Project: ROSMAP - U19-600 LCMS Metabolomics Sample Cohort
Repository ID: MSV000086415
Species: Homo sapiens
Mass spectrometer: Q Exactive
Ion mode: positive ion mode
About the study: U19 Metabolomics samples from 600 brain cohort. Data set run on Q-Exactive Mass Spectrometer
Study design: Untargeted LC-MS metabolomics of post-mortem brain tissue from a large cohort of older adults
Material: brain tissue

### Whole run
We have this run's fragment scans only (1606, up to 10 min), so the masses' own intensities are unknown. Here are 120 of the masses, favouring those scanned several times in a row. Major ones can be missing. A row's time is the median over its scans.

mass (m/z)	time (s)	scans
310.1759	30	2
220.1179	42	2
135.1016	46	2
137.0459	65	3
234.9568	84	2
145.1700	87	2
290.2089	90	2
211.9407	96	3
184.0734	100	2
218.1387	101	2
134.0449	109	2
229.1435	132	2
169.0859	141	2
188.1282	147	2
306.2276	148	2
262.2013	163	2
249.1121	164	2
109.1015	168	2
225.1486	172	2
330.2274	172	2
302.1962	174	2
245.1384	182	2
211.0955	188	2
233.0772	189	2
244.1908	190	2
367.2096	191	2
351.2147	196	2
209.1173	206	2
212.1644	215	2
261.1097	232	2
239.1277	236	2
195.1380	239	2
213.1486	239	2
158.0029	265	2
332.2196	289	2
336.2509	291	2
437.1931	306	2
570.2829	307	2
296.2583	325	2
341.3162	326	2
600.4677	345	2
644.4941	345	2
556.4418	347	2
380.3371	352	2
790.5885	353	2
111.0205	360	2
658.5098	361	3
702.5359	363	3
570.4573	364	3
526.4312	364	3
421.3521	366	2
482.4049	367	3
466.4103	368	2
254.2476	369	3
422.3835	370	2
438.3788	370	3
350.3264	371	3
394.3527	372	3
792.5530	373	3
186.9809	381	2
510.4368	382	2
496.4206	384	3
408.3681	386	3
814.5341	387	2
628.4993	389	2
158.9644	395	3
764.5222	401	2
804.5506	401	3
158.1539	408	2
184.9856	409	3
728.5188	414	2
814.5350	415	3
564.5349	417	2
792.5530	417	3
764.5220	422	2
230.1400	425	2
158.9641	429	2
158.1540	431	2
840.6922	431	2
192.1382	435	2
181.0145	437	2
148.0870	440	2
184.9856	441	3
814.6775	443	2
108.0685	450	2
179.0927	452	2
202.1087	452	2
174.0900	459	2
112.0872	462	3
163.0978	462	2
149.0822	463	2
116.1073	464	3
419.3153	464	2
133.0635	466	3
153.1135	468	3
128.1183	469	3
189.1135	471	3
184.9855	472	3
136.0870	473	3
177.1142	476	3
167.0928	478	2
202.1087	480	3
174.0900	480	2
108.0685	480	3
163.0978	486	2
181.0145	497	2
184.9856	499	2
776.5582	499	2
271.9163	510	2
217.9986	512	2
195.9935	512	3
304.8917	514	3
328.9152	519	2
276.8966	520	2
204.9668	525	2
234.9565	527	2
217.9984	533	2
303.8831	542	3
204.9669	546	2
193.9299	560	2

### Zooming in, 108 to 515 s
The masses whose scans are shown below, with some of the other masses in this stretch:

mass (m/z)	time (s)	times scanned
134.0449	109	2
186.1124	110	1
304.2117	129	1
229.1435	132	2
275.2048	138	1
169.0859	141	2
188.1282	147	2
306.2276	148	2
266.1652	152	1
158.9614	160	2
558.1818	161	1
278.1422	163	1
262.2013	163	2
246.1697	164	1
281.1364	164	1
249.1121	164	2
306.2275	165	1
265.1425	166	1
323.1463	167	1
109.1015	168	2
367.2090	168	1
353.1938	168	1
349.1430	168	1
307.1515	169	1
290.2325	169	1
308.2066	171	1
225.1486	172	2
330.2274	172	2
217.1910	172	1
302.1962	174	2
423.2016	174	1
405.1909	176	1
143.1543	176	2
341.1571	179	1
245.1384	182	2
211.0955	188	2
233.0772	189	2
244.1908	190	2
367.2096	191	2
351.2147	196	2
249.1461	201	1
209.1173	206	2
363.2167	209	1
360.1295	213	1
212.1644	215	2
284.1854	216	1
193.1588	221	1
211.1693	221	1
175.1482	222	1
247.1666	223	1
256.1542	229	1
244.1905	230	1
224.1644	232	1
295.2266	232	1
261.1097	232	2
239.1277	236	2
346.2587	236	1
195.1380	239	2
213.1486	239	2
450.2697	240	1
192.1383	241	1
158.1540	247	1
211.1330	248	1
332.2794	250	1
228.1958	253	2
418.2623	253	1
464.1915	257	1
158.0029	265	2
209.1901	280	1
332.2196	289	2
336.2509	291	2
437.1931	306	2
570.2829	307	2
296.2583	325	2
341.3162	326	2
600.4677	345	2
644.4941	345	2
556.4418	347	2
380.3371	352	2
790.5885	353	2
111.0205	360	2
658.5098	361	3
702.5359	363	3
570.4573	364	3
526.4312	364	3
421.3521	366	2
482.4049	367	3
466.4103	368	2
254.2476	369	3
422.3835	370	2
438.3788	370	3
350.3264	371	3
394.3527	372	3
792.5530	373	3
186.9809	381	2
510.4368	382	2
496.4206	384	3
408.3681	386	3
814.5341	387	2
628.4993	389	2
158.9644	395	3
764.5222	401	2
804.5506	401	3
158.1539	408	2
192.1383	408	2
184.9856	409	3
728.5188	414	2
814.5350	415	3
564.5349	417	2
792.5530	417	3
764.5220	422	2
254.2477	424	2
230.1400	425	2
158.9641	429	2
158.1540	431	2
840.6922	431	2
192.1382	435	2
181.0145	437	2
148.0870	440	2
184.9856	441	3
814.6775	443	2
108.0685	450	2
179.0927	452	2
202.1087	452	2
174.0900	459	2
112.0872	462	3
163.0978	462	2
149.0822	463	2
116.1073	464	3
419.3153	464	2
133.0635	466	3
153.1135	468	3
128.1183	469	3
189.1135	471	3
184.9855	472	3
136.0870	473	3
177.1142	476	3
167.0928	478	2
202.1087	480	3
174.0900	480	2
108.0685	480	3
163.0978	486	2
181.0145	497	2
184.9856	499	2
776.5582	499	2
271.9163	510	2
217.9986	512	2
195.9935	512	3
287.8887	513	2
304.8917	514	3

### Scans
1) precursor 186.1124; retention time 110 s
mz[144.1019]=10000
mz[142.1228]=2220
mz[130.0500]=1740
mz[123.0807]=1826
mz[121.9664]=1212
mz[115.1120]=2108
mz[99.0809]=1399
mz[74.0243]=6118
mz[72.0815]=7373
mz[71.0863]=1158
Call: The ion is C9H16NO3+.
Fragment ions: m/z 71.0863 C5H11+ (loss of C4H5NO3); m/z 72.0815 C4H10N+ (loss of C5H6O3); m/z 74.0243 C2H4NO2+ (loss of C7H12O); m/z 99.0809 C6H11O+ (loss of C3H5NO2); m/z 115.1120 C7H15O+ (loss of C2HNO2); m/z 123.0807 C8H11O+ (loss of CH5NO2); m/z 130.0500 C5H8NO3+ (loss of C4H8); m/z 142.1228 C8H16NO+ (loss of CO2); m/z 144.1019 C7H14NO2+ (loss of C2H2O)

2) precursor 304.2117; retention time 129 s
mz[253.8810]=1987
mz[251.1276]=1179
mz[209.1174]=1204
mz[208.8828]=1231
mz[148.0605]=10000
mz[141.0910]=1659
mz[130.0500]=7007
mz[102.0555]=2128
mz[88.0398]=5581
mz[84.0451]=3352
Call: Ion C15H30NO5+, likely [M+H]+ of C15H29NO5; structure open.
Fragment ions: m/z 84.0451 C4H6NO+; m/z 88.0398 C3H6NO2+; m/z 102.0555 C4H8NO2+; m/z 130.0500 C5H8NO3+ (loss of C10H22O2); m/z 141.0910 C8H13O2+ (loss of C7H17NO3); m/z 148.0605 C5H10NO4+ (loss of C10H20O); m/z 209.1174 C12H17O3+

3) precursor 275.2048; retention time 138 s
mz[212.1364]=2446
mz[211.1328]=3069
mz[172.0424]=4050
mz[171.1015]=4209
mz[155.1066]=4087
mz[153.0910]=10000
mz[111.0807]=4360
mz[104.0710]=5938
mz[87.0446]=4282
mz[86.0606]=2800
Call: Ion formula probably C14H28NO4+. The selected precursor is its M+1 isotope peak.

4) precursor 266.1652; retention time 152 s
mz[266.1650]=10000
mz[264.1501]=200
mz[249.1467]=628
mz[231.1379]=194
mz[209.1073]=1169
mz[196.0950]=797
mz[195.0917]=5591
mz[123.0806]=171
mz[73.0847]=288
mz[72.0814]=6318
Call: Level 2: Mirtazapine | C17H19N3 | [M+H]+ | CN1CCN2c3ncccc3Cc3ccccc3C2C1. (Organoheterocyclic compounds > Piperazinoazepines).
Fragment ions: m/z 72.0814 C4H10N+ (loss of C13H10N2); m/z 195.0917 C13H11N2+ (loss of C4H9N); m/z 209.1073 C14H13N2+ (loss of C3H7N); m/z 266.1650 C17H20N3+ precursor

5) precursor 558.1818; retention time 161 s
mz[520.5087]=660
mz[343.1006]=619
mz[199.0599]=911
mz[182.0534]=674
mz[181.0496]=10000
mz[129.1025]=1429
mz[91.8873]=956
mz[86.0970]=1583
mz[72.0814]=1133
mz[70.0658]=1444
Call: Ion formula probably C24H32NO14+. A better scan would help confirm this.
Fragment ions: m/z 181.0496 C9H9O4+; m/z 199.0599 C9H11O5+

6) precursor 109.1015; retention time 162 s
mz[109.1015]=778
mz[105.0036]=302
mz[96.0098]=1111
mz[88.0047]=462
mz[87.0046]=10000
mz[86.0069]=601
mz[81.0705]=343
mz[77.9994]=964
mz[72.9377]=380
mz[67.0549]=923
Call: The ion is C8H13+. A better scan would help confirm this. Much of the strong signal is not assigned to this ion.

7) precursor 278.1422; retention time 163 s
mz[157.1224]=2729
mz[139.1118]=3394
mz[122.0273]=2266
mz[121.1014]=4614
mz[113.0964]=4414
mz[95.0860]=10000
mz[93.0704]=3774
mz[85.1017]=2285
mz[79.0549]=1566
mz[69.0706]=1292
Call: Ion C12H24NO4S+, likely [M+H]+ of C12H23NO4S; structure open.
Chance of each structure for C12H23NO4S [M+H]+: S-(4-hydroxynonanal-3-yl)-cysteine, CCCCCC(O)C(CC=O)SCC(N)C(=O)O: 8%; CCCCCCC(O)CC(=O)NC(CS)C(=O)O (in silico): 3%; not listed: 89%
Fragment ions: m/z 69.0706 C5H9+; m/z 79.0549 C6H7+; m/z 85.1017 C6H13+ (loss of C6H11NO4S); m/z 93.0704 C7H9+; m/z 95.0860 C7H11+ (loss of C5H13NO4S); m/z 113.0964 C7H13O+ (loss of C5H11NO3S); m/z 121.1014 C9H13+; m/z 122.0273 C3H8NO2S+ (loss of C9H16O2); m/z 139.1118 C9H15O+ (loss of C3H9NO3S); m/z 157.1224 C9H17O2+ (loss of C3H7NO2S)

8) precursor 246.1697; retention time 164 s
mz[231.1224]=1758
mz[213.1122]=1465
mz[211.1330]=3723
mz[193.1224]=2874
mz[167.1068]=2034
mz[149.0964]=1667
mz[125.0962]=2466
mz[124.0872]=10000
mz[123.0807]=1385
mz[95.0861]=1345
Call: Ion C12H24NO4+, likely [M+NH4]+ of C12H20O4; structure open.
Fragment ions: m/z 95.0861 C7H11+ (loss of C5H13NO4); m/z 123.0807 C8H11O+; m/z 125.0962 C8H13O+ (loss of C4H11NO3); m/z 149.0964 C10H13O+; m/z 167.1068 C10H15O2+; m/z 193.1224 C12H17O2+ (loss of 2 H2O + NH3); m/z 211.1330 C12H19O3+ (loss of H2O + NH3)

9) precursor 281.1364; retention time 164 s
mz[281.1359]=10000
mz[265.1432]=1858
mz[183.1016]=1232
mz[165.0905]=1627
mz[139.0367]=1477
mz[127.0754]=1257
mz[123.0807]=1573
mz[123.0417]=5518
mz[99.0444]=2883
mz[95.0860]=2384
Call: Ion formula probably C13H22NaO5+. This ion alone may not settle the call.
Fragment ions: m/z 95.0860 C7H11+ (loss of C6H11NaO5); m/z 99.0444 C5H7O2+ (loss of C8H15NaO3); m/z 123.0417 C5H8NaO2+ (loss of C8H14O3); m/z 123.0807 C8H11O+ (loss of C5H11NaO4); m/z 127.0754 C7H11O2+ (loss of C6H11NaO3); m/z 139.0367 C5H8NaO3+ (loss of C8H14O2); m/z 165.0905 C10H13O2+; m/z 183.1016 C10H15O3+ (loss of C3H7NaO2); m/z 281.1359 C13H22NaO5+ precursor

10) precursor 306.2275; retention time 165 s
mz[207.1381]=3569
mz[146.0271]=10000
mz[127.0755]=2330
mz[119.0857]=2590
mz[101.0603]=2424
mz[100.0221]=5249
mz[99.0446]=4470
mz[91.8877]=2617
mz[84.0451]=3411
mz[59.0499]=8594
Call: Ion formula probably C15H32NO5+.
Fragment ions: m/z 59.0499 C3H7O+; m/z 99.0446 C5H7O2+; m/z 101.0603 C5H9O2+; m/z 119.0857 C9H11+; m/z 127.0755 C7H11O2+; m/z 207.1381 C13H19O2+

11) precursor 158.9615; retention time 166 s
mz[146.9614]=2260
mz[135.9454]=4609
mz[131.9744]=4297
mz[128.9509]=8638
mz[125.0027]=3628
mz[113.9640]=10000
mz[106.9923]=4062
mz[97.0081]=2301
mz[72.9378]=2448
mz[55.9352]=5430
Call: Likely salt cluster ion.

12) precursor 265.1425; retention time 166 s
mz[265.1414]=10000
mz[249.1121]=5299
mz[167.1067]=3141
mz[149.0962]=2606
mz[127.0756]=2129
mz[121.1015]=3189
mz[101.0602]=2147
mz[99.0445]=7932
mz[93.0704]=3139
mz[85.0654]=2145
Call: By mass alone: 149.0962 C10H13O+, 127.0756 C7H11O2+, 121.1015 C9H13+, 101.0602 C5H9O2+, 99.0445 C5H7O2+, 93.0704 C7H9+, 85.0654 C5H9O+. Ranked ion formulas (unconfirmed): C10H22ClN4O2+ 0.16. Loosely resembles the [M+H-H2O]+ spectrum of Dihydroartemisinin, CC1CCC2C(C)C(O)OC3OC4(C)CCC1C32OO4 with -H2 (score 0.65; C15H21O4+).

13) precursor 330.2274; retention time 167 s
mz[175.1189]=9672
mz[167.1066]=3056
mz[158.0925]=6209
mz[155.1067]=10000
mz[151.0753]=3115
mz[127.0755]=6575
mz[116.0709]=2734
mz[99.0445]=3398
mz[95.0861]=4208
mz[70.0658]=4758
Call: The ion is C17H32NO5+. A better scan would help confirm this.
Fragment ions: m/z 95.0861 C7H11+; m/z 99.0445 C5H7O2+; m/z 127.0755 C7H11O2+; m/z 151.0753 C9H11O2+; m/z 155.1067 C9H15O2+ (loss of C8H17NO3); m/z 167.1066 C10H15O2+ (loss of C7H17NO3)

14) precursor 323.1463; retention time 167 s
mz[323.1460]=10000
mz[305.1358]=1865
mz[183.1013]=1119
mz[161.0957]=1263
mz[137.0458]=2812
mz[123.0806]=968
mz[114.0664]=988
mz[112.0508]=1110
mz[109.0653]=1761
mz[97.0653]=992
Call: Ion formula probably C15H24NaO6+. A better scan would help confirm this.
Fragment ions: m/z 97.0653 C6H9O+; m/z 109.0653 C7H9O+; m/z 123.0806 C8H11O+; m/z 137.0458 C4H9O5+ (loss of C11H15NaO); m/z 161.0957 C11H13O+; m/z 183.1013 C10H15O3+ (loss of C5H9NaO3); m/z 305.1358 C15H22NaO5+ (loss of H2O); m/z 323.1460 C15H24NaO6+ precursor

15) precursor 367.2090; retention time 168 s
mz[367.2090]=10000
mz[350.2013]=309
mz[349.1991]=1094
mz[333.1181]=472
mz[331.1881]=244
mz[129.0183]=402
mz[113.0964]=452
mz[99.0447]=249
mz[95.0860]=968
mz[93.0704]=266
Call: Neutral losses: H2O to 349.1991, 2 H2O to 331.1881. By mass alone: 129.0183 C5H5O4+, 113.0964 C7H13O+, 99.0447 C5H7O2+, 95.0860 C7H11+, 93.0704 C7H9+.

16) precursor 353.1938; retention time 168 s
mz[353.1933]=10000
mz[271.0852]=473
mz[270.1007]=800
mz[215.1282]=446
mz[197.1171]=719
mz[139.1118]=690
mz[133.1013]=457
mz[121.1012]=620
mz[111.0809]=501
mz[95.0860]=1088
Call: By mass alone: 139.1118 C9H15O+, 133.1013 C10H13+, 121.1012 C9H13+, 111.0809 C7H11O+, 95.0860 C7H11+.

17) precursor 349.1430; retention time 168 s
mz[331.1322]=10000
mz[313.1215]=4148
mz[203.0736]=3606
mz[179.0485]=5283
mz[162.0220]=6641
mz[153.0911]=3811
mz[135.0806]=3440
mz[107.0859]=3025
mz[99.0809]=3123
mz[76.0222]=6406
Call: Ion C14H25N2O6S+, likely [M+H]+ of C14H24N2O6S; structure open. Class: Carboxylic acids and derivatives.
Chance of each structure for C14H24N2O6S [M+H]+: CCCCCC(=O)C(CC(=O)O)SCC(N)C(=O)NCC(=O)O (in silico): 10%; not listed: 90%
Fragment ions: m/z 76.0222 C2H6NS+; m/z 99.0809 C6H11O+; m/z 107.0859 C8H11+; m/z 135.0806 C9H11O+; m/z 153.0911 C9H13O2+ (loss of C5H12N2O4S); m/z 162.0220 C5H8NO3S+ (loss of C9H17NO3); m/z 179.0485 C5H11N2O3S+ (loss of C9H14O3); m/z 203.0736 C9H15O3S+ (loss of C5H10N2O3); m/z 331.1322 C14H23N2O5S+ (loss of H2O)

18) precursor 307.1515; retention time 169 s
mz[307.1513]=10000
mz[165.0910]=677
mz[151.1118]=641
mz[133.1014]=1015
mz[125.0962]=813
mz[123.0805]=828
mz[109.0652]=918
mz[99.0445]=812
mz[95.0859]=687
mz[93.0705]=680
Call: Ion formula probably C15H24NaO5+.
Fragment ions: m/z 93.0705 C7H9+; m/z 95.0859 C7H11+; m/z 99.0445 C5H7O2+; m/z 109.0652 C7H9O+ (loss of C8H15NaO4); m/z 123.0805 C8H11O+ (loss of C7H13NaO4); m/z 125.0962 C8H13O+ (loss of C7H11NaO4); m/z 133.1014 C10H13+ (loss of C5H11NaO5); m/z 151.1118 C10H15O+ (loss of C5H9NaO4); m/z 165.0910 C10H13O2+ (loss of C5H11NaO3); m/z 307.1513 C15H24NaO5+ precursor

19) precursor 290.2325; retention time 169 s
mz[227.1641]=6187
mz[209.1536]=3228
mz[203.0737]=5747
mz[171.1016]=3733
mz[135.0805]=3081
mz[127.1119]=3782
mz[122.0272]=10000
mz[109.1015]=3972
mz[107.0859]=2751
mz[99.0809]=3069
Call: Ion C15H32NO4+, likely [M+NH4]+ of C15H28O4; structure open.
Fragment ions: m/z 99.0809 C6H11O+ (loss of C9H21NO3); m/z 107.0859 C8H11+; m/z 109.1015 C8H13+; m/z 127.1119 C8H15O+ (loss of C7H17NO3); m/z 135.0805 C9H11O+; m/z 209.1536 C13H21O2+; m/z 227.1641 C13H23O3+

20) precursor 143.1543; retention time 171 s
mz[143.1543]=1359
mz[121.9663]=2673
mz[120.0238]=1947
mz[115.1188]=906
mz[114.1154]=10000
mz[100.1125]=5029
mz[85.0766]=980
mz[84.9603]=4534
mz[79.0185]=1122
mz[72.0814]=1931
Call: Ion C8H19N2+, likely [M+H]+ of C8H18N2; structure open.
Fragment ions: m/z 72.0814 C4H10N+ (loss of C4H9N); m/z 85.0766 C4H9N2+ (loss of C4H10); m/z 100.1125 C6H14N+ (loss of C2H5N); m/z 143.1543 C8H19N2+ precursor

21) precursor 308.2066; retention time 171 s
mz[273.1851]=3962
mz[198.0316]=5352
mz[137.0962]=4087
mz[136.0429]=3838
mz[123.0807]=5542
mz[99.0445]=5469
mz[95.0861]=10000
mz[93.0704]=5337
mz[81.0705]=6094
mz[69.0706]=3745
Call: Ion C14H30NO6+, likely [M+NH4]+ of C14H26O6; structure open. A better scan would help confirm this.
Fragment ions: m/z 69.0706 C5H9+; m/z 81.0705 C6H9+; m/z 93.0704 C7H9+; m/z 95.0861 C7H11+; m/z 99.0445 C5H7O2+; m/z 123.0807 C8H11O+; m/z 137.0962 C9H13O+

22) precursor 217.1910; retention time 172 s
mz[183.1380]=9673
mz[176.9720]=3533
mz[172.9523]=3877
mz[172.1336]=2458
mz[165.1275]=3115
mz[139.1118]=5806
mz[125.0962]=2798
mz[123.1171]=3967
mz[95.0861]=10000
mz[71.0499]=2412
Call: Ion formula probably C11H25N2O2+. This ion alone may not settle the call.
Fragment ions: m/z 71.0499 C4H7O+ (loss of C7H18N2O); m/z 95.0861 C7H11+; m/z 123.1171 C9H15+; m/z 125.0962 C8H13O+; m/z 139.1118 C9H15O+; m/z 172.1336 C9H18NO2+ (loss of C2H7N)

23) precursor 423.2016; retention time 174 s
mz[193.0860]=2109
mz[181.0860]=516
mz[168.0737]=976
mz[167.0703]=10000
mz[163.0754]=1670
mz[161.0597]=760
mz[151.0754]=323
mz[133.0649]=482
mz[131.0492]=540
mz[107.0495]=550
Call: Tentatively 5,5'-Dimethoxysecoisolariciresinol, COc1cc(CC(CO)C(CO)Cc2cc(OC)c(O)c(OC)c2)cc(OC)c1O (C22H30O8, [M+H]+). Class: Dibenzylbutane lignans.
Chance of each structure for C22H30O8 [M+H]+: 5,5'-Dimethoxysecoisolariciresinol, COc1cc(CC(CO)C(CO)Cc2cc(OC)c(O)c(OC)c2)cc(OC)c1O: 56%; COc1cc(CC(O)C(O)CC(O)CCc2cc(OC)c(O)c(OC)c2)ccc1O: 4%; not listed: 40%
Fragment ions: m/z 107.0495 C7H7O+; m/z 131.0492 C9H7O+; m/z 133.0649 C9H9O+; m/z 161.0597 C10H9O2+; m/z 163.0754 C10H11O2+; m/z 167.0703 C9H11O3+; m/z 181.0860 C10H13O3+; m/z 193.0860 C11H13O3+

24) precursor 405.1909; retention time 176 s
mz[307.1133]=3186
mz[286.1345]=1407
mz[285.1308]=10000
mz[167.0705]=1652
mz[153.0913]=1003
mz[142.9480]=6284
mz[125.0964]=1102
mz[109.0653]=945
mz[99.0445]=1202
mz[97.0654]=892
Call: Ion formula probably C22H29O7+. A better scan would help confirm this.

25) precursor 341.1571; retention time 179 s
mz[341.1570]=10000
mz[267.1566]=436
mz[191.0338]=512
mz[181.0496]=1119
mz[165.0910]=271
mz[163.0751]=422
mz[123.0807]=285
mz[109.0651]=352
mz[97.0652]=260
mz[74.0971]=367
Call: Ion C15H26NaO7+, likely [M+Na]+ of C15H26O7; structure open. This ion alone may not settle the call.
Fragment ions: m/z 97.0652 C6H9O+; m/z 109.0651 C7H9O+; m/z 123.0807 C8H11O+; m/z 163.0751 C10H11O2+; m/z 165.0910 C10H13O2+; m/z 181.0496 C9H9O4+; m/z 267.1566 C13H24NaO4+ (loss of C2H2O3); m/z 341.1570 C15H26NaO7+ precursor

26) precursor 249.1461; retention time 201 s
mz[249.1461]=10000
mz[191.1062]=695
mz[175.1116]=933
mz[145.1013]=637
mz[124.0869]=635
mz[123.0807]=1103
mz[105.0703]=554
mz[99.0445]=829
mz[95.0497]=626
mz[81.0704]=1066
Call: Ion C13H22NaO3+, likely [M+Na]+ of C13H22O3; structure open. This ion alone may not settle the call.
Fragment ions: m/z 81.0704 C6H9+ (loss of C7H13NaO3); m/z 95.0497 C6H7O+ (loss of C7H15NaO2); m/z 99.0445 C5H7O2+ (loss of C8H15NaO); m/z 105.0703 C8H9+; m/z 123.0807 C8H11O+ (loss of C5H11NaO2); m/z 145.1013 C11H13+; m/z 175.1116 C12H15O+; m/z 249.1461 C13H22NaO3+ precursor

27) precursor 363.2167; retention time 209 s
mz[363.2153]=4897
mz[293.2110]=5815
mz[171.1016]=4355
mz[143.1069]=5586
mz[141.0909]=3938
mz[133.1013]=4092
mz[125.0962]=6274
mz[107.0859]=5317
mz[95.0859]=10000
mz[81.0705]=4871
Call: The ion is C21H31O5+.
Fragment ions: m/z 81.0705 C6H9+; m/z 95.0859 C7H11+; m/z 107.0859 C8H11+; m/z 125.0962 C8H13O+; m/z 133.1013 C10H13+; m/z 141.0909 C8H13O2+; m/z 143.1069 C8H15O2+; m/z 171.1016 C9H15O3+ (loss of C12H16O2); m/z 293.2110 C18H29O3+ (loss of C3H2O2); m/z 363.2153 C21H31O5+ precursor

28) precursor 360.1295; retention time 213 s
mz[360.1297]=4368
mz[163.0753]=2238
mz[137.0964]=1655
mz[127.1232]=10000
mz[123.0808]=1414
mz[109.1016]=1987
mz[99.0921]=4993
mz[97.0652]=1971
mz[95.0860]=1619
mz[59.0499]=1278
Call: Ion C19H23ClN3S+, likely [M+H]+ of C19H22ClN3S; structure open. Class: Benzothiazines. A better scan would help confirm this.
Chance of each structure for C19H22ClN3S [M+H]+: 2-chloro-10-(3-piperazin-1-ylpropyl)phenothiazine, Clc1ccc2c(c1)N(CCCN1CCNCC1)c1ccccc1S2: 39%; Clc1cccc2c1Sc1ccccc1N2CCCN1CCNCC1 (in silico): 4%; not listed: 57%
Fragment ions: m/z 95.0860 C7H11+; m/z 99.0921 C5H11N2+; m/z 109.1016 C8H13+; m/z 127.1232 C7H15N2+; m/z 360.1297 C19H23ClN3S+ precursor

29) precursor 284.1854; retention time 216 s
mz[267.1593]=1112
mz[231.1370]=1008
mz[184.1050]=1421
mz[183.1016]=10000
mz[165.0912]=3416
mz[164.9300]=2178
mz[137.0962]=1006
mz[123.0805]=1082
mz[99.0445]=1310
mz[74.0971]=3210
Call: The ion is C15H26NO4+.
Fragment ions: m/z 99.0445 C5H7O2+ (loss of C10H19NO2); m/z 123.0805 C8H11O+ (loss of C7H15NO3); m/z 137.0962 C9H13O+ (loss of C6H13NO3); m/z 165.0912 C10H13O2+ (loss of C5H13NO2); m/z 183.1016 C10H15O3+ (loss of C5H11NO); m/z 267.1593 C15H23O4+ (loss of NH3)

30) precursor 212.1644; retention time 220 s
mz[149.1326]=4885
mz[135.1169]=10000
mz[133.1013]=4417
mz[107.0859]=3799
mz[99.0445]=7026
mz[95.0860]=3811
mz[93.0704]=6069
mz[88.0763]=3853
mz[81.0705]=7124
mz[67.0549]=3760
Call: The ion is C12H22NO2+.
Fragment ions: m/z 67.0549 C5H7+ (loss of C7H15NO2); m/z 81.0705 C6H9+ (loss of C6H13NO2); m/z 93.0704 C7H9+ (loss of C5H13NO2); m/z 95.0860 C7H11+ (loss of C5H11NO2); m/z 99.0445 C5H7O2+ (loss of C7H15N); m/z 107.0859 C8H11+ (loss of C4H11NO2); m/z 133.1013 C10H13+; m/z 135.1169 C10H15+ (loss of C2H7NO2); m/z 149.1326 C11H17+ (loss of CH5NO2)

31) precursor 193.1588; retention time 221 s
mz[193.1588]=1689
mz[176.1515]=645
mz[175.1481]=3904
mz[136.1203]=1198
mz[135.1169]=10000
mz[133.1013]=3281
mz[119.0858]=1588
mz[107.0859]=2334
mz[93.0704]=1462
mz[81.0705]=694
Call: Ion C13H21O+, likely [M+H]+ of C13H20O; structure open.
Chance of each structure for C13H20O [M+H]+: Ionone, CC(=O)C=CC1C(C)=CCCC1(C)C: 10%; 1-(3-methyl-6-prop-1-en-2-ylcyclohex-2-en-1-yl)propan-2-one, C=C(C)C1CCC(C)=CC1CC(C)=O: 5%; pseudoionone, CC(=O)C=CC=C(C)CCC=C(C)C: 4%; not listed: 81%
Fragment ions: m/z 81.0705 C6H9+ (loss of C7H12O); m/z 93.0704 C7H9+ (loss of C6H12O); m/z 107.0859 C8H11+ (loss of C5H10O); m/z 119.0858 C9H11+ (loss of C4H10O); m/z 133.1013 C10H13+ (loss of C3H8O); m/z 135.1169 C10H15+ (loss of C3H6O); m/z 175.1481 C13H19+ (loss of H2O); m/z 193.1588 C13H21O+ precursor

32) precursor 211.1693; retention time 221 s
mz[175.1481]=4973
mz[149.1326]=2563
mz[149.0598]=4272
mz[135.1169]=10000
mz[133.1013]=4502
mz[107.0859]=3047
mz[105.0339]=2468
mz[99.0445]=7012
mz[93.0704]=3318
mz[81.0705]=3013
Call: Ion C13H23O2+, likely [M+H]+ of C13H22O2; structure open.
Fragment ions: m/z 81.0705 C6H9+ (loss of C7H14O2); m/z 93.0704 C7H9+ (loss of C6H14O2); m/z 99.0445 C5H7O2+ (loss of C8H16); m/z 107.0859 C8H11+ (loss of C5H12O2); m/z 133.1013 C10H13+; m/z 135.1169 C10H15+ (loss of C3H8O2); m/z 149.1326 C11H17+ (loss of C2H6O2); m/z 175.1481 C13H19+ (loss of 2 H2O)

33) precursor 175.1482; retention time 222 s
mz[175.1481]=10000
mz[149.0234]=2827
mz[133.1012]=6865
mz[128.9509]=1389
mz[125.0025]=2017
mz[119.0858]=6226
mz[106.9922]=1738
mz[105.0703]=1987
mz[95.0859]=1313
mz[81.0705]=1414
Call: Appears at about the same time as scan 31, and the two masses fit one molecule, C13H20O, as [M+H]+ there and [M+H-H2O]+ here. That would make the ion C13H19+.
Fragment ions: m/z 81.0705 C6H9+ (loss of C7H10); m/z 95.0859 C7H11+ (loss of C6H8); m/z 105.0703 C8H9+ (loss of C5H10); m/z 119.0858 C9H11+ (loss of C4H8); m/z 133.1012 C10H13+ (loss of C3H6); m/z 175.1481 C13H19+ precursor

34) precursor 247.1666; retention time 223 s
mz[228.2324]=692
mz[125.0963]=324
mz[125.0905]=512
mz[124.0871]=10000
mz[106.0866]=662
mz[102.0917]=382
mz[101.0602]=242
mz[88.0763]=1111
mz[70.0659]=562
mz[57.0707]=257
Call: The ion is C12H19N6+.
Fragment ions: m/z 70.0659 C4H8N+ (loss of C8H11N5); m/z 124.0871 C6H10N3+ (loss of C6H9N3)

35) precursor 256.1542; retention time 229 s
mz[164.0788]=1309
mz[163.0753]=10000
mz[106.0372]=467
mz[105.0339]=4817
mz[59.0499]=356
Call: Ion C13H22NO4+, likely [M+NH4]+ of C13H18O4; structure open. Class: Benzene and substituted derivatives.
Chance of each structure for C13H18O4 [M+NH4]+: 1-(2-hydroxypropoxy)propan-2-yl benzoate, CC(O)COCC(C)OC(=O)c1ccccc1: 28%; 1-(1-hydroxypropan-2-yloxy)propan-2-yl benzoate, CC(CO)OCC(C)OC(=O)c1ccccc1: 9%; 2-(2-hydroxypropoxy)propyl benzoate, CC(O)COC(C)COC(=O)c1ccccc1: 7%; 2-(1-hydroxypropan-2-yloxy)propyl benzoate, CC(CO)OC(C)COC(=O)c1ccccc1: 3%; not listed: 53%
Fragment ions: m/z 105.0339 C7H5O+; m/z 163.0753 C10H11O2+

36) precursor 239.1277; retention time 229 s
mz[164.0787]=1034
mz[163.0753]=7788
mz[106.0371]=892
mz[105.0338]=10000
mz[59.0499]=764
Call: Ion C13H19O4+, likely [M+H]+ of C13H18O4; structure open. Class: Benzene and substituted derivatives.
Fragment ions: m/z 59.0499 C3H7O+ (loss of C10H12O3); m/z 105.0338 C7H5O+ (loss of C6H14O3); m/z 163.0753 C10H11O2+ (loss of C3H8O2)

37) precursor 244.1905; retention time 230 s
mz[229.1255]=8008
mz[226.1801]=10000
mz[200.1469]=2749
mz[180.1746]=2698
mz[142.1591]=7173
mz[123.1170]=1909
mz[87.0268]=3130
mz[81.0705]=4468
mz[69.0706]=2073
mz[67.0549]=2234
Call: Ion C13H26NO3+, likely [M+H]+ of C13H25NO3; structure open.
Fragment ions: m/z 67.0549 C5H7+ (loss of C8H19NO3); m/z 69.0706 C5H9+ (loss of C8H17NO3); m/z 81.0705 C6H9+ (loss of C7H17NO3); m/z 123.1170 C9H15+ (loss of C4H11NO3); m/z 142.1591 C9H20N+ (loss of C4H6O3); m/z 180.1746 C12H22N+ (loss of CH2O2 + H2O); m/z 226.1801 C13H24NO2+ (loss of H2O)

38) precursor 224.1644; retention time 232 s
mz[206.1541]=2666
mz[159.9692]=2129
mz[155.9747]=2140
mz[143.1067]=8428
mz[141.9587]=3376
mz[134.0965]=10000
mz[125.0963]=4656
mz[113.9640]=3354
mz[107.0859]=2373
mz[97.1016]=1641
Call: Ion C13H22NO2+, likely [M+H]+ of C13H21NO2; structure open.
Fragment ions: m/z 97.1016 C7H13+ (loss of C6H9NO2); m/z 107.0859 C8H11+ (loss of C5H11NO2); m/z 125.0963 C8H13O+ (loss of C5H9NO); m/z 134.0965 C9H12N+ (loss of C4H10O2); m/z 143.1067 C8H15O2+ (loss of C5H7N); m/z 206.1541 C13H20NO+ (loss of H2O)

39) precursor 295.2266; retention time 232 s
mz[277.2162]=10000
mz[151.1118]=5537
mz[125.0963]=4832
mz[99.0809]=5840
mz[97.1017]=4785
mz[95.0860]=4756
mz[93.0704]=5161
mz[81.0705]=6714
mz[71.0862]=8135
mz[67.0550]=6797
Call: The ion is C18H31O3+.
Fragment ions: m/z 67.0550 C5H7+; m/z 71.0862 C5H11+; m/z 81.0705 C6H9+; m/z 93.0704 C7H9+; m/z 95.0860 C7H11+; m/z 97.1017 C7H13+ (loss of C11H18O3); m/z 99.0809 C6H11O+ (loss of C12H20O2); m/z 125.0963 C8H13O+ (loss of C10H18O2); m/z 151.1118 C10H15O+ (loss of C8H16O2); m/z 277.2162 C18H29O2+ (loss of H2O)

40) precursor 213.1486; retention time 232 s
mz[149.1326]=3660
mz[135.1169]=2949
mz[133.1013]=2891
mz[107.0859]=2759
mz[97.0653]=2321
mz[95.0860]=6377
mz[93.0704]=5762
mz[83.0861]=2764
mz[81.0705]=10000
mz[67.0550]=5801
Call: The ion is C12H21O3+.
Chance of each structure for C12H22O4 [M+H-H2O]+: Dodecanedioic acid, O=C(O)CCCCCCCCCCC(=O)O: 13%; not listed: 87%
Fragment ions: m/z 67.0550 C5H7+ (loss of C7H14O3); m/z 81.0705 C6H9+ (loss of C6H12O3); m/z 83.0861 C6H11+ (loss of C6H10O3); m/z 93.0704 C7H9+ (loss of C5H12O3); m/z 95.0860 C7H11+ (loss of C5H10O3); m/z 97.0653 C6H9O+ (loss of C6H12O2); m/z 107.0859 C8H11+ (loss of C4H10O3); m/z 133.1013 C10H13+; m/z 135.1169 C10H15+ (loss of C2H6O3); m/z 149.1326 C11H17+ (loss of CH2O2 + H2O)

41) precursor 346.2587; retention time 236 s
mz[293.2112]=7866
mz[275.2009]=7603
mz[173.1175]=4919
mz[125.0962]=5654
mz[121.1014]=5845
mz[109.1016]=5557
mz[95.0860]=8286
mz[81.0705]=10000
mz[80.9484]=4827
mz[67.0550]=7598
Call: Ion C18H36NO5+, likely [M+NH4]+ of C18H32O5; structure open.
Fragment ions: m/z 67.0550 C5H7+; m/z 81.0705 C6H9+; m/z 95.0860 C7H11+; m/z 109.1016 C8H13+; m/z 121.1014 C9H13+; m/z 125.0962 C8H13O+; m/z 173.1175 C9H17O3+ (loss of C9H19NO2); m/z 275.2009 C18H27O2+; m/z 293.2112 C18H29O3+ (loss of 2 H2O + NH3)

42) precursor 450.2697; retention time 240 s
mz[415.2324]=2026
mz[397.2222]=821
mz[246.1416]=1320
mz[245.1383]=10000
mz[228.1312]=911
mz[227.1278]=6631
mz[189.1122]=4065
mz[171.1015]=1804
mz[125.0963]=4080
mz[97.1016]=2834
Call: Ion formula probably C21H40NO9+.
Fragment ions: m/z 97.1016 C7H13+; m/z 125.0963 C8H13O+; m/z 171.1015 C9H15O3+; m/z 189.1122 C9H17O4+; m/z 227.1278 C12H19O4+; m/z 245.1383 C12H21O5+; m/z 397.2222 C21H33O7+ (loss of 2 H2O + NH3)

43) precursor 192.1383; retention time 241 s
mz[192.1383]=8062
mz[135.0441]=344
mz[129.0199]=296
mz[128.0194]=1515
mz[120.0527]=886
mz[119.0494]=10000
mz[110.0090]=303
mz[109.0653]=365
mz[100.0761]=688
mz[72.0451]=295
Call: The ion is C12H18NO+. Class: Benzene and substituted derivatives.
Fragment ions: m/z 100.0761 C5H10NO+ (loss of C7H8); m/z 119.0494 C8H7O+ (loss of C4H11N); m/z 192.1383 C12H18NO+ precursor

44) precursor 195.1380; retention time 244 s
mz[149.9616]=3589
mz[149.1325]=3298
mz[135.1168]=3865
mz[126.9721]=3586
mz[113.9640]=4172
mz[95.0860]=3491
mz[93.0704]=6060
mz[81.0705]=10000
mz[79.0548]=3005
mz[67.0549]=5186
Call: The ion is C12H19O2+.
Fragment ions: m/z 67.0549 C5H7+ (loss of C7H12O2); m/z 79.0548 C6H7+ (loss of C6H12O2); m/z 81.0705 C6H9+ (loss of C6H10O2); m/z 93.0704 C7H9+ (loss of C5H10O2); m/z 95.0860 C7H11+ (loss of C5H8O2); m/z 135.1168 C10H15+ (loss of C2H4O2); m/z 149.1325 C11H17+ (loss of CH2O2)

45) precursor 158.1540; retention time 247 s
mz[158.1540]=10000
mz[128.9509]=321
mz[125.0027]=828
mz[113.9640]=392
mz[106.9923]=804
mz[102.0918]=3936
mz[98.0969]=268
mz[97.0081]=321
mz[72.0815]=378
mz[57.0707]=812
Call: The ion is C9H20NO+.
Fragment ions: m/z 57.0707 C4H9+ (loss of C5H11NO); m/z 72.0815 C4H10N+ (loss of C5H10O); m/z 98.0969 C6H12N+ (loss of C3H8O); m/z 102.0918 C5H12NO+ (loss of C4H8); m/z 158.1540 C9H20NO+ precursor

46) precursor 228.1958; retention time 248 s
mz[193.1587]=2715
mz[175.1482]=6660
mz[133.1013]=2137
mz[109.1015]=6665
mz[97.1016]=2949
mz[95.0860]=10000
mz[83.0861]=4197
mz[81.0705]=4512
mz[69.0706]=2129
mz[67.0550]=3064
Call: The ion is C13H26NO2+. Class: Fatty Acyls.
Fragment ions: m/z 67.0550 C5H7+ (loss of C8H19NO2); m/z 69.0706 C5H9+ (loss of C8H17NO2); m/z 81.0705 C6H9+ (loss of C7H17NO2); m/z 83.0861 C6H11+ (loss of C7H15NO2); m/z 95.0860 C7H11+ (loss of C6H15NO2); m/z 97.1016 C7H13+ (loss of C6H13NO2); m/z 109.1015 C8H13+ (loss of C5H13NO2); m/z 133.1013 C10H13+; m/z 175.1482 C13H19+ (loss of 2 H2O + NH3); m/z 193.1587 C13H21O+ (loss of H2O + NH3)

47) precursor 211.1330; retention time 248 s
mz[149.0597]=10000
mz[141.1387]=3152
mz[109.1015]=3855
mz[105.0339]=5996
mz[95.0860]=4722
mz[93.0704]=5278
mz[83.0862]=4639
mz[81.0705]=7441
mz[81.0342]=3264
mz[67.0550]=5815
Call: Precursor ion composition C12H19O3+; no structure assigned.
Fragment ions: m/z 67.0550 C5H7+ (loss of C7H12O3); m/z 81.0342 C5H5O+ (loss of C7H14O2); m/z 81.0705 C6H9+ (loss of C6H10O3); m/z 83.0862 C6H11+ (loss of C6H8O3); m/z 93.0704 C7H9+ (loss of C5H10O3); m/z 95.0860 C7H11+ (loss of C5H8O3); m/z 105.0339 C7H5O+; m/z 109.1015 C8H13+ (loss of C4H6O3); m/z 149.0597 C9H9O2+

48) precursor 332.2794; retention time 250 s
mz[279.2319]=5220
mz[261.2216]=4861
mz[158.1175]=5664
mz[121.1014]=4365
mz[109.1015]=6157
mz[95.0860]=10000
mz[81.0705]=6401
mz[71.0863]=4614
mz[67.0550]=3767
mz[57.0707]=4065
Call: The ion is C18H38NO4+.
Fragment ions: m/z 57.0707 C4H9+; m/z 67.0550 C5H7+; m/z 71.0863 C5H11+; m/z 81.0705 C6H9+; m/z 95.0860 C7H11+; m/z 109.1015 C8H13+; m/z 121.1014 C9H13+; m/z 158.1175 C8H16NO2+ (loss of C10H22O2); m/z 261.2216 C18H29O+; m/z 279.2319 C18H31O2+ (loss of 2 H2O + NH3)

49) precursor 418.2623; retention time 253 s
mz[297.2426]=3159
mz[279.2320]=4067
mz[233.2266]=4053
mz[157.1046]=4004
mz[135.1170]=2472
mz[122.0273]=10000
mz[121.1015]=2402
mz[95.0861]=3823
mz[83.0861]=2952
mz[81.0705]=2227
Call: Ion C21H40NO5S+, likely [M+H]+ of C21H39NO5S; structure open.
Fragment ions: m/z 81.0705 C6H9+; m/z 83.0861 C6H11+; m/z 95.0861 C7H11+; m/z 121.1015 C9H13+; m/z 122.0273 C3H8NO2S+; m/z 135.1170 C10H15+; m/z 157.1046 C9H17S+; m/z 233.2266 C17H29+ (loss of C4H11NO5S); m/z 279.2320 C18H31O2+ (loss of C3H9NO3S); m/z 297.2426 C18H33O3+ (loss of C3H7NO2S)

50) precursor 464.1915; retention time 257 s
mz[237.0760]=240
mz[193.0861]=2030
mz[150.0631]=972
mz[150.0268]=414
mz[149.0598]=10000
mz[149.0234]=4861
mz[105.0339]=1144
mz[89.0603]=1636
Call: Ion C23H30NO9+, likely [M+NH4]+ of C23H26O9; structure open. Class: Benzene and substituted derivatives.
Chance of each structure for C23H26O9 [M+NH4]+: O=C(OCCOCCOC(=O)c1ccccc1C(=O)OCCOCCO)c1ccccc1 (in silico): 23%; not listed: 77%
Fragment ions: m/z 89.0603 C4H9O2+; m/z 105.0339 C7H5O+; m/z 149.0234 C8H5O3+; m/z 149.0598 C9H9O2+; m/z 193.0861 C11H13O3+

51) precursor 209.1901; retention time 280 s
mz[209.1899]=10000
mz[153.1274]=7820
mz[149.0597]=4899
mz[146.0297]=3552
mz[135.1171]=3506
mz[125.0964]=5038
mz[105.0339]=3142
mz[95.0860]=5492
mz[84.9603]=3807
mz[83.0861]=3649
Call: The ion is C14H25O+.
Fragment ions: m/z 83.0861 C6H11+ (loss of C8H14O); m/z 95.0860 C7H11+ (loss of C7H14O); m/z 125.0964 C8H13O+ (loss of C6H12); m/z 135.1171 C10H15+ (loss of C4H10O); m/z 153.1274 C10H17O+ (loss of C4H8); m/z 209.1899 C14H25O+ precursor

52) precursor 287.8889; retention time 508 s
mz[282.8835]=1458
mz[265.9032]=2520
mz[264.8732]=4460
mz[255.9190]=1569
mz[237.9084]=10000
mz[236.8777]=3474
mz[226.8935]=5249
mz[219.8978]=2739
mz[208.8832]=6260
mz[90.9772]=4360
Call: Likely inorganic or metal-containing ion.

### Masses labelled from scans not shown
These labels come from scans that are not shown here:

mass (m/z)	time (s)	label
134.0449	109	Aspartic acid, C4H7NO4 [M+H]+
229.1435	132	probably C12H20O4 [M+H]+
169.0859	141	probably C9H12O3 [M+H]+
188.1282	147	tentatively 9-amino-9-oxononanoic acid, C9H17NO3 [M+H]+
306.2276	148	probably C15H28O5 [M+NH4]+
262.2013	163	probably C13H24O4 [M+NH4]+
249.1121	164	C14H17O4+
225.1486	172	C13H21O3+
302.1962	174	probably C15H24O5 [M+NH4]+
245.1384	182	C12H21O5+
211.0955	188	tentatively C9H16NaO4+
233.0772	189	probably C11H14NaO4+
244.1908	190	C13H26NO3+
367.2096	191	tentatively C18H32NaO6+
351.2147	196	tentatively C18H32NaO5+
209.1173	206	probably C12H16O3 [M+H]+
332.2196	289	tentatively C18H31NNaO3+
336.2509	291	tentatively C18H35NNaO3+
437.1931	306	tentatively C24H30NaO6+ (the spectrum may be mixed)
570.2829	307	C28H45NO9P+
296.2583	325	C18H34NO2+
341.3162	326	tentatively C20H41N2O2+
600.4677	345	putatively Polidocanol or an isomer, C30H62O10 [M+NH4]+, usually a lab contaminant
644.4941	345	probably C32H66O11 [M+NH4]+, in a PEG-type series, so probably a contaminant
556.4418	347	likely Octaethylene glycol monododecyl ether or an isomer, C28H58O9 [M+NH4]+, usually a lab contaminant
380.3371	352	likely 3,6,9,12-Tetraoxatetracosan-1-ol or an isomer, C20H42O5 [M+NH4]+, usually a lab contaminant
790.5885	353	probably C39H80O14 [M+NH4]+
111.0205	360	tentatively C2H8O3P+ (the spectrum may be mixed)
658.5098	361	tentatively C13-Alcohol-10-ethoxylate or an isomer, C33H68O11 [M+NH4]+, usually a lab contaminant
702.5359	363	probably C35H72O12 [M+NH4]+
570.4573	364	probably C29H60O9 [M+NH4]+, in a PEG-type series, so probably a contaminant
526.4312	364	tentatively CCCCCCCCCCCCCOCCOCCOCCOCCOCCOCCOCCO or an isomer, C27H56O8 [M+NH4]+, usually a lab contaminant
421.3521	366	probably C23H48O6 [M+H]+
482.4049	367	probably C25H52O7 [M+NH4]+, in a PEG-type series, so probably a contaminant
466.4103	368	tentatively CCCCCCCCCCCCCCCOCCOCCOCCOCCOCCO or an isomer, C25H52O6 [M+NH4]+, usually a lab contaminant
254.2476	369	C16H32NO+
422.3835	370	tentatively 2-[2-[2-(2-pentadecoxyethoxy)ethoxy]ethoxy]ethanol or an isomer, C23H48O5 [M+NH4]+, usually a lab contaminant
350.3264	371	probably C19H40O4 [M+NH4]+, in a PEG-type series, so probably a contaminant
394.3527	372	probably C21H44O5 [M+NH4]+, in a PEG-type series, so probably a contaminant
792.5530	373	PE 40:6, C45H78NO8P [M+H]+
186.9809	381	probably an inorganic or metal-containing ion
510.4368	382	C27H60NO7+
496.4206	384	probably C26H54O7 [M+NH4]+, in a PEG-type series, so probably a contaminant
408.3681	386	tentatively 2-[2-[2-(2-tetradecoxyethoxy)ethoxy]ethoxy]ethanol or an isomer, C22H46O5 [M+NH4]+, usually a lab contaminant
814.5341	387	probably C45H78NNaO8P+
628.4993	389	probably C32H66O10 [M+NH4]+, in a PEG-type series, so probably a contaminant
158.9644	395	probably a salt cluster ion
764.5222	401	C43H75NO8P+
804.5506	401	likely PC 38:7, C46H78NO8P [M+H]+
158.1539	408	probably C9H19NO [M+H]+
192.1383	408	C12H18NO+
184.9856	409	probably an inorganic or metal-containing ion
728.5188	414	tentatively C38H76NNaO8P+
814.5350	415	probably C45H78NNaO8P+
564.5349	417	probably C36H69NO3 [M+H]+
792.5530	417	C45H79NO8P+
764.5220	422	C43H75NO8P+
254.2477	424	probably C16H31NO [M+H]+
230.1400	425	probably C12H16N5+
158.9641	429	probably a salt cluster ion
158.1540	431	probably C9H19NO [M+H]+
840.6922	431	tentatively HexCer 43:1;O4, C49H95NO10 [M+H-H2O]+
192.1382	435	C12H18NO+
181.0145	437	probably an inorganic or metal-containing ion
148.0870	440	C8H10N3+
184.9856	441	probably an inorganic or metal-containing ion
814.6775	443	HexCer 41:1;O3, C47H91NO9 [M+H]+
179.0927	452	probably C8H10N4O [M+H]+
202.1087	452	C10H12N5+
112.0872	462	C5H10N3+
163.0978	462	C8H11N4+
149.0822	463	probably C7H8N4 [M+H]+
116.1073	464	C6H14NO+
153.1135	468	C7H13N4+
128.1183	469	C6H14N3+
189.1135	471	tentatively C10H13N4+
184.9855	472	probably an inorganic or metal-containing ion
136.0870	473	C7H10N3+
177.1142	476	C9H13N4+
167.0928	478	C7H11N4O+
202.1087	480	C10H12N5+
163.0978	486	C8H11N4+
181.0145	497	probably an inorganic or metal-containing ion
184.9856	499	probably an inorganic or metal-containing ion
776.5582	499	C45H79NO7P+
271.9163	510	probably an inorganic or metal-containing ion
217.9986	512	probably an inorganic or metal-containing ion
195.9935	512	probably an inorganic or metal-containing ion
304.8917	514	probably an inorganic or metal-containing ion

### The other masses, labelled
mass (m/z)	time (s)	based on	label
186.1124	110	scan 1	C9H16NO3+
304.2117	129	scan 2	probably C15H29NO5 [M+H]+
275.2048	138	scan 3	perhaps an isotope peak of C14H28NO4+
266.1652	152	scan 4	putatively Mirtazapine, C17H19N3 [M+H]+
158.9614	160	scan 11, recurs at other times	probably a salt cluster ion (perhaps background, or a peak's tail)
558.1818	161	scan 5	tentatively C24H32NO14+
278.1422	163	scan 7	probably C12H23NO4S [M+H]+
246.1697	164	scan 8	probably C12H20O4 [M+NH4]+
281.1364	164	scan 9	tentatively C13H22NaO5+
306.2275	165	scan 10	tentatively C15H32NO5+
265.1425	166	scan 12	unknown
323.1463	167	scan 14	tentatively C15H24NaO6+
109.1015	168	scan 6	probably C8H13+ (the spectrum may be mixed)
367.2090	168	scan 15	unknown
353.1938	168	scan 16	unknown
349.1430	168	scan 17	probably C14H24N2O6S [M+H]+
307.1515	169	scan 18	tentatively C15H24NaO5+
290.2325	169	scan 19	probably C15H28O4 [M+NH4]+
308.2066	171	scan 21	probably C14H26O6 [M+NH4]+
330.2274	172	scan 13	probably C17H32NO5+
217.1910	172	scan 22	tentatively C11H25N2O2+
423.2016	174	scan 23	tentatively 5,5'-Dimethoxysecoisolariciresinol, C22H30O8 [M+H]+
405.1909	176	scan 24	tentatively C22H29O7+
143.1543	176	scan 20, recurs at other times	probably C8H18N2 [M+H]+ (perhaps background, or a peak's tail)
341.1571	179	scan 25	probably C15H26O7 [M+Na]+
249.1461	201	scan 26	probably C13H22O3 [M+Na]+
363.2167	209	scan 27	C21H31O5+
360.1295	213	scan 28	probably C19H22ClN3S [M+H]+
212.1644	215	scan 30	C12H22NO2+
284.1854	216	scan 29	C15H26NO4+
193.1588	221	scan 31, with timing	probably [M+H-H2O]+ of the molecule that gives 211.1693 (C13H22O2)
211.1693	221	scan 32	probably C13H22O2 [M+H]+
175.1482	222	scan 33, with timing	probably [M+H-2H2O]+ of the molecule that gives 211.1693 (C13H22O2)
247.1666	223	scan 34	C12H19N6+
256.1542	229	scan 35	probably C13H18O4 [M+NH4]+
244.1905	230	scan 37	probably C13H25NO3 [M+H]+
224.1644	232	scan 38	probably C13H21NO2 [M+H]+
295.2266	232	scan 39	C18H31O3+
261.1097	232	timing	probably [M+Na]+ of the molecule that gives 239.1277 (C13H18O4)
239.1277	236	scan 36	probably C13H18O4 [M+H]+
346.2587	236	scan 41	probably C18H32O5 [M+NH4]+
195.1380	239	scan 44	C12H19O2+
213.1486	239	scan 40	C12H21O3+
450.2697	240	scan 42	tentatively C21H40NO9+
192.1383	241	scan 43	C12H18NO+
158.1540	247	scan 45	C9H20NO+
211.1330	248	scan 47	C12H19O3+
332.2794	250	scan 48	C18H38NO4+
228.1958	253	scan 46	C13H26NO2+
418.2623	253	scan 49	probably C21H39NO5S [M+H]+
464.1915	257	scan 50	probably C23H26O9 [M+NH4]+
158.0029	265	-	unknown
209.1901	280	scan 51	C14H25O+
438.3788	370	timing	probably [M+NH4]+ of the molecule that gives 421.3521 (C23H48O6)
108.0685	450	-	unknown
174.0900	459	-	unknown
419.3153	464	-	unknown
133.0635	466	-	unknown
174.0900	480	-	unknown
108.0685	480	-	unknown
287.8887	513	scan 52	probably an inorganic or metal-containing ion

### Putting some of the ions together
- At 221 s, 3 masses probably come from one molecule, C13H22O2: 211.1693 [M+H]+, 193.1588 [M+H-H2O]+ and 175.1482 [M+H-2H2O]+.
- At 236 s, 2 masses probably come from one molecule, C13H18O4: 239.1277 [M+H]+ and 261.1097 [M+Na]+.
- At 366 s, 2 masses probably come from one molecule, C23H48O6: 421.3521 [M+H]+ and 438.3788 [M+NH4]+.